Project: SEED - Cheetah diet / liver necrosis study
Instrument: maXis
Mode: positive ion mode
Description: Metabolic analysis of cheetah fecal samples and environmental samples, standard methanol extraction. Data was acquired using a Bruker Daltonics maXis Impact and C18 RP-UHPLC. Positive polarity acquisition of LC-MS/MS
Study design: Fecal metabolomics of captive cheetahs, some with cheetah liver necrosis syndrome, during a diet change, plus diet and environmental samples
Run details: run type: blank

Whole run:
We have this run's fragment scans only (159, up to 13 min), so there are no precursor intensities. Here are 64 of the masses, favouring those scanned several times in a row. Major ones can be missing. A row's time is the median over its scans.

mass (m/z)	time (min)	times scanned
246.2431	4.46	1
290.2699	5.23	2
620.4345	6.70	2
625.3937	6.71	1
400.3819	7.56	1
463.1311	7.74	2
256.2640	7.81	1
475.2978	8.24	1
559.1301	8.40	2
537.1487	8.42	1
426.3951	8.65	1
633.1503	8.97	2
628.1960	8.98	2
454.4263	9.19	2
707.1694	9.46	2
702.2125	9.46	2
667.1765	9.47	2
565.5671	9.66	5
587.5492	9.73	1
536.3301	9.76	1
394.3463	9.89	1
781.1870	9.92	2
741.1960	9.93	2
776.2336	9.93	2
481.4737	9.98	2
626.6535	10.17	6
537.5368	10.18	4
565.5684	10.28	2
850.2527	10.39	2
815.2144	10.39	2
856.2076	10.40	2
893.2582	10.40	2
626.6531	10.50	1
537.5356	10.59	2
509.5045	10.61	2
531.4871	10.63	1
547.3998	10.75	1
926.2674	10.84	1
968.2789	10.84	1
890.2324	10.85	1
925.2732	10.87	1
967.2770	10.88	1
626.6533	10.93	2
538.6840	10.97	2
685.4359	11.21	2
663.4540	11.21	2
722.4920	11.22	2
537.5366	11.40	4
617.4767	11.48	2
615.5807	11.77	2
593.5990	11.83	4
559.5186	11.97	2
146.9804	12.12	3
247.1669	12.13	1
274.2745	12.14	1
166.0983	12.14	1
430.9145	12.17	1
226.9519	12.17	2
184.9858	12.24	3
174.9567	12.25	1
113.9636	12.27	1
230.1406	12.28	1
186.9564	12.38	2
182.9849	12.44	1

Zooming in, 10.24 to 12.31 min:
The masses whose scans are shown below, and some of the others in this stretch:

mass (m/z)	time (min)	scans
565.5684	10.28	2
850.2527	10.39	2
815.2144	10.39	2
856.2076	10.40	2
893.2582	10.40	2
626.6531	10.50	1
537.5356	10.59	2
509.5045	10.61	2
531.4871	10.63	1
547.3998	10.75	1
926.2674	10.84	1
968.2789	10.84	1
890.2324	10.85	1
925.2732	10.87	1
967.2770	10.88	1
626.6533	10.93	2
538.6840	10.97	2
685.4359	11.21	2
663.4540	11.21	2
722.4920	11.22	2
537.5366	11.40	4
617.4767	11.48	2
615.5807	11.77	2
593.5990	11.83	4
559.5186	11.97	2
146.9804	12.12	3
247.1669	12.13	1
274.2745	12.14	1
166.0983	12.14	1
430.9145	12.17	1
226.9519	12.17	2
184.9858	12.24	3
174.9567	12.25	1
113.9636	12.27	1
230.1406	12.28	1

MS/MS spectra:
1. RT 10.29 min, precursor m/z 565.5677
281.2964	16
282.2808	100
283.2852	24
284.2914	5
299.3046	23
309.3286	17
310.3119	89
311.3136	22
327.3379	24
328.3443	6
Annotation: Likely N-[2-(hexadecanoylamino)ethyl]octadecanamide, CCCCCCCCCCCCCCCCCC(=O)NCCNC(=O)CCCCCCCCCCCCCCC or a close isomer (C36H72N2O2, [M+H]+).
Peaks:
- 327.3379 C20H43N2O+
- 310.3119 C20H40NO+
- 299.3046 C18H39N2O+
- 282.2808 C18H36NO+
- 281.2964 C18H37N2+

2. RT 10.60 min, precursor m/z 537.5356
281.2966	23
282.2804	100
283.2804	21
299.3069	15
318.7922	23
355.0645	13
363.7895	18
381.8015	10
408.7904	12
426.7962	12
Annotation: [M+H]+ of C34H68N2O2; a weak lead is N-[2-(hexadecanoylamino)ethyl]hexadecanamide, CCCCCCCCCCCCCCCC(=O)NCCNC(=O)CCCCCCCCCCCCCCC or something close to it.
Peaks:
- 299.3069 C18H39N2O+
- 282.2804 C18H36NO+
- 281.2966 C18H37N2+

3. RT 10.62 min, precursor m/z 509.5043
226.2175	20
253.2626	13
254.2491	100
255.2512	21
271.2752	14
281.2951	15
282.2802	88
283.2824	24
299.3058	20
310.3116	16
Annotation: [M+H]+ of C32H64N2O2; a weak lead is N-[2-(tetradecanoylamino)ethyl]hexadecanamide, CCCCCCCCCCCCCCCC(=O)NCCNC(=O)CCCCCCCCCCCCC or something close to it.
Peaks:
- 310.3116 C20H40NO+
- 299.3058 C18H39N2O+
- 282.2802 C18H36NO+
- 281.2951 C18H37N2+
- 271.2752 C16H35N2O+
- 254.2491 C16H32NO+
- 226.2175 C14H28NO+

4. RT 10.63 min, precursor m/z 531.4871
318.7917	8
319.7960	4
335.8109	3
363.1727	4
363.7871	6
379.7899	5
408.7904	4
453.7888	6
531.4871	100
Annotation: Appears at about the same time as scan 3, and together they fit one molecule, C32H64N2O2, as [M+H]+ there and [M+Na]+ here. So this ion is probably C32H64N2NaO2+.

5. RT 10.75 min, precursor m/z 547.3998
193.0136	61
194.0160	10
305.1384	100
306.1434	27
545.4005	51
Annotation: Ion C33H55O6+, likely [M+H]+ of C33H54O6; structure open.
Peaks:
- 305.1384 C17H21O5+
- 193.0136 C9H5O5+
Candidates for C33H54O6 [M+H]+, with the chance of each:
- Tris(2-ethylhexyl)trimellitate, CCCCC(CC)COC(=O)c1ccc(C(=O)OCC(CC)CCCC)c(C(=O)OCC(CC)CCCC)c1 27%
- trioctyl benzene-1,2,4-tricarboxylate, CCCCCCCCOC(=O)c1ccc(C(=O)OCCCCCCCC)c(C(=O)OCCCCCCCC)c1 19%
- tris(6-methylheptyl) benzene-1,2,4-tricarboxylate, CC(C)CCCCCOC(=O)c1ccc(C(=O)OCCCCCC(C)C)c(C(=O)OCCCCCC(C)C)c1 5%
- trioctan-2-yl benzene-1,2,4-tricarboxylate, CCCCCCC(C)OC(=O)c1ccc(C(=O)OC(C)CCCCCC)c(C(=O)OC(C)CCCCCC)c1 4%
- none of these 45%

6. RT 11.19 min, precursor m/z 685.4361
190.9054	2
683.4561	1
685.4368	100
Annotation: Reads as siloxane background ion. This scan alone may not settle the call.

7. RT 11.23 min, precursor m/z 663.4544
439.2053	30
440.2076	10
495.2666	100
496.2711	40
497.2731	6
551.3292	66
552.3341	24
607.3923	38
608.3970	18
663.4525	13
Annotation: [M+H]+ of Tris(2,4-di-tert-butylphenyl)phosphate (C42H63O4P); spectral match. CC(C)(C)c1ccc(OP(=O)(Oc2ccc(C(C)(C)C)cc2C(C)(C)C)Oc2ccc(C(C)(C)C)cc2C(C)(C)C)c(C(C)(C)C)c1.
Peaks:
- 663.4525 C42H64O4P+ precursor
- 607.3923 C38H56O4P+ loss of C4H8
- 551.3292 C34H48O4P+
- 495.2666 C30H40O4P+
- 439.2053 C26H32O4P+

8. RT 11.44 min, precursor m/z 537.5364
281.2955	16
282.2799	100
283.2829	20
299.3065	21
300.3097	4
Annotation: [M+H]+ of C34H68N2O2; a weak lead is N-[2-(hexadecanoylamino)ethyl]hexadecanamide, CCCCCCCCCCCCCCCC(=O)NCCNC(=O)CCCCCCCCCCCCCCC or something close to it.
Peaks:
- 299.3065 C18H39N2O+
- 282.2799 C18H36NO+
- 281.2955 C18H37N2+

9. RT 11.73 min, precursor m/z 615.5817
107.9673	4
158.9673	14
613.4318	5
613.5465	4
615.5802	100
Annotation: Composition C38H76N2NaO2+; not identified further. Another ion of the same compound would help confirm this.

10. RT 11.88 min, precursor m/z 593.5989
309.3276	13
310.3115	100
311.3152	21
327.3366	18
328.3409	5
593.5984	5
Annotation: Likely CCCCCCCCCCCCCCCCCC(=O)NCCNC(=O)CCCCCCCCCCCCCCCCC or a close isomer (C38H76N2O2, [M+H]+).
Peaks:
- 593.5984 C38H77N2O2+ precursor
- 327.3366 C20H43N2O+
- 310.3115 C20H40NO+
- 309.3276 C20H41N2+

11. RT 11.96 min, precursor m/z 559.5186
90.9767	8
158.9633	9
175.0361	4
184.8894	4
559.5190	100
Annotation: Reads as inorganic or metal-containing ion.

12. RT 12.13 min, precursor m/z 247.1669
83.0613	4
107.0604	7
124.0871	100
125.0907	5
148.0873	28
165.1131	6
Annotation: Tentative composition C12H19N6+.
Peaks:
- 165.1131 C8H13N4+ loss of C4H6N2
- 148.0873 C8H10N3+ loss of C4H9N3
- 124.0871 C6H10N3+
- 107.0604 C6H7N2+
- 83.0613 C4H7N2+

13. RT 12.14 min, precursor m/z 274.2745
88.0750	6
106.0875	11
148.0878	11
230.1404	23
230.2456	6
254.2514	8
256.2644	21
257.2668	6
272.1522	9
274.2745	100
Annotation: Composition C16H36NO2+; not identified further. This scan alone may not settle the call.

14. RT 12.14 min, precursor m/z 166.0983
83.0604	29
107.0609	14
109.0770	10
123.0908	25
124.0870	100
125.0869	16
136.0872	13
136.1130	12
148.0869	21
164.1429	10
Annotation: Ion C8H12N3O+, likely [M+H]+ of C8H11N3O; structure open. This scan alone may not settle the call.
Peaks:
- 148.0869 C8H10N3+ loss of H2O
- 136.0872 C7H10N3+ loss of CH2O
- 124.0870 C6H10N3+ loss of C2H2O
- 109.0770 C6H9N2+ loss of C2H3NO
- 107.0609 C6H7N2+ loss of C2H5NO
- 83.0604 C4H7N2+ loss of C4H5NO

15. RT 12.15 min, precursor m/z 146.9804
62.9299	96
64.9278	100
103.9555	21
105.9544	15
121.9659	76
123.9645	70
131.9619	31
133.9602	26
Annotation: Reads as inorganic or metal-containing ion.

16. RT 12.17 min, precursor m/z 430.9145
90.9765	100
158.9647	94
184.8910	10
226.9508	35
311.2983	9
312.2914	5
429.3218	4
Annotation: Reads as salt cluster ion.

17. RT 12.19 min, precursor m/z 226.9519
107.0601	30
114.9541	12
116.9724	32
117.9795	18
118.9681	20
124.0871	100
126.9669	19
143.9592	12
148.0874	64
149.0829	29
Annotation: Reads as salt cluster ion. This scan alone may not settle the call.

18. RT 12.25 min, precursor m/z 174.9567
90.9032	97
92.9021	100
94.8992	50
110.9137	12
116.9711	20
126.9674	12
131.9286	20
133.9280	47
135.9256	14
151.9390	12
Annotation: Reads as inorganic or metal-containing ion.

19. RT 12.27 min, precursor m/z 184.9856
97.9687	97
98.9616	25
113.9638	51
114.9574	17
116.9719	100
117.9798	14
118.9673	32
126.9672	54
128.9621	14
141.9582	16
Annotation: Reads as inorganic or metal-containing ion.

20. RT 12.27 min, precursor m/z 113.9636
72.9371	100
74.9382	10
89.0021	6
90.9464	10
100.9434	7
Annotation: Reads as inorganic or metal-containing ion.

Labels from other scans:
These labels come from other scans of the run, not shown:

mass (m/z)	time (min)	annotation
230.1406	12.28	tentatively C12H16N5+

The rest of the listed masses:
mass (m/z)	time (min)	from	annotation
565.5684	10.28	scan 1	likely N-[2-(hexadecanoylamino)ethyl]octadecanamide or an isomer, C36H72N2O2 [M+H]+, usually a lab contaminant
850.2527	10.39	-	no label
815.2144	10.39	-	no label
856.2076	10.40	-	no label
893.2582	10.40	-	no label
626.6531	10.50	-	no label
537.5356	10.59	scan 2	tentatively N-[2-(hexadecanoylamino)ethyl]hexadecanamide or an isomer, C34H68N2O2 [M+H]+, usually a lab contaminant
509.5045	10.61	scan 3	tentatively N-[2-(tetradecanoylamino)ethyl]hexadecanamide or an isomer, C32H64N2O2 [M+H]+, usually a lab contaminant
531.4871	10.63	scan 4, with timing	probably [M+Na]+ of the molecule that gives 509.5045 (C32H64N2O2), usually a lab contaminant
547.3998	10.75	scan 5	probably C33H54O6 [M+H]+
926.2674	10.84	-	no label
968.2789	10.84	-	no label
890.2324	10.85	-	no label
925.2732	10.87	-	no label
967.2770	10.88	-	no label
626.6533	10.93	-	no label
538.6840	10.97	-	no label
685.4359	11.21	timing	probably [M+Na]+ of the molecule that gives 663.4540 (putatively Tris(2,4-di-tert-butylphenyl)phosphate), usually a lab contaminant
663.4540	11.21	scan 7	putatively Tris(2,4-di-tert-butylphenyl)phosphate, C42H63O4P [M+H]+, usually a lab contaminant
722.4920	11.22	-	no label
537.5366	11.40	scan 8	tentatively N-[2-(hexadecanoylamino)ethyl]hexadecanamide or an isomer, C34H68N2O2 [M+H]+, usually a lab contaminant
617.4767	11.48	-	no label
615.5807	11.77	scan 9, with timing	probably [M+Na]+ of the molecule that gives 593.5990 (C38H76N2O2), usually a lab contaminant
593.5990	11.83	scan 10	likely CCCCCCCCCCCCCCCCCC(=O)NCCNC(=O)CCCCCCCCCCCCCCCCC or an isomer, C38H76N2O2 [M+H]+, usually a lab contaminant
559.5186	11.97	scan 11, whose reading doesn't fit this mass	no label
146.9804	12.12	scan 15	probably an inorganic or metal-containing ion
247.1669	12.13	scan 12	tentatively C12H19N6+
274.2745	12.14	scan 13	probably C16H36NO2+
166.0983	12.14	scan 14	probably C8H11N3O [M+H]+
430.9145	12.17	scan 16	probably a salt cluster ion
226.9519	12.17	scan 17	probably a salt cluster ion
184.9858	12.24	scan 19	probably an inorganic or metal-containing ion
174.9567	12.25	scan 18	probably an inorganic or metal-containing ion
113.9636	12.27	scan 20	probably an inorganic or metal-containing ion

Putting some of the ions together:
- At 10.61 min, 2 masses probably come from one molecule, tentatively N-[2-(tetradecanoylamino)ethyl]hexadecanamide or an isomer (C32H64N2O2), usually a lab contaminant: 509.5045 [M+H]+ and 531.4871 [M+Na]+.
- At 11.21 min, 2 masses probably come from one molecule, putatively Tris(2,4-di-tert-butylphenyl)phosphate (C42H63O4P), usually a lab contaminant: 663.4540 [M+H]+ and 685.4359 [M+Na]+.
- At 11.83 min, 2 masses probably come from one molecule, likely CCCCCCCCCCCCCCCCCC(=O)NCCNC(=O)CCCCCCCCCCCCCCCCC or an isomer (C38H76N2O2), usually a lab contaminant: 593.5990 [M+H]+ and 615.5807 [M+Na]+.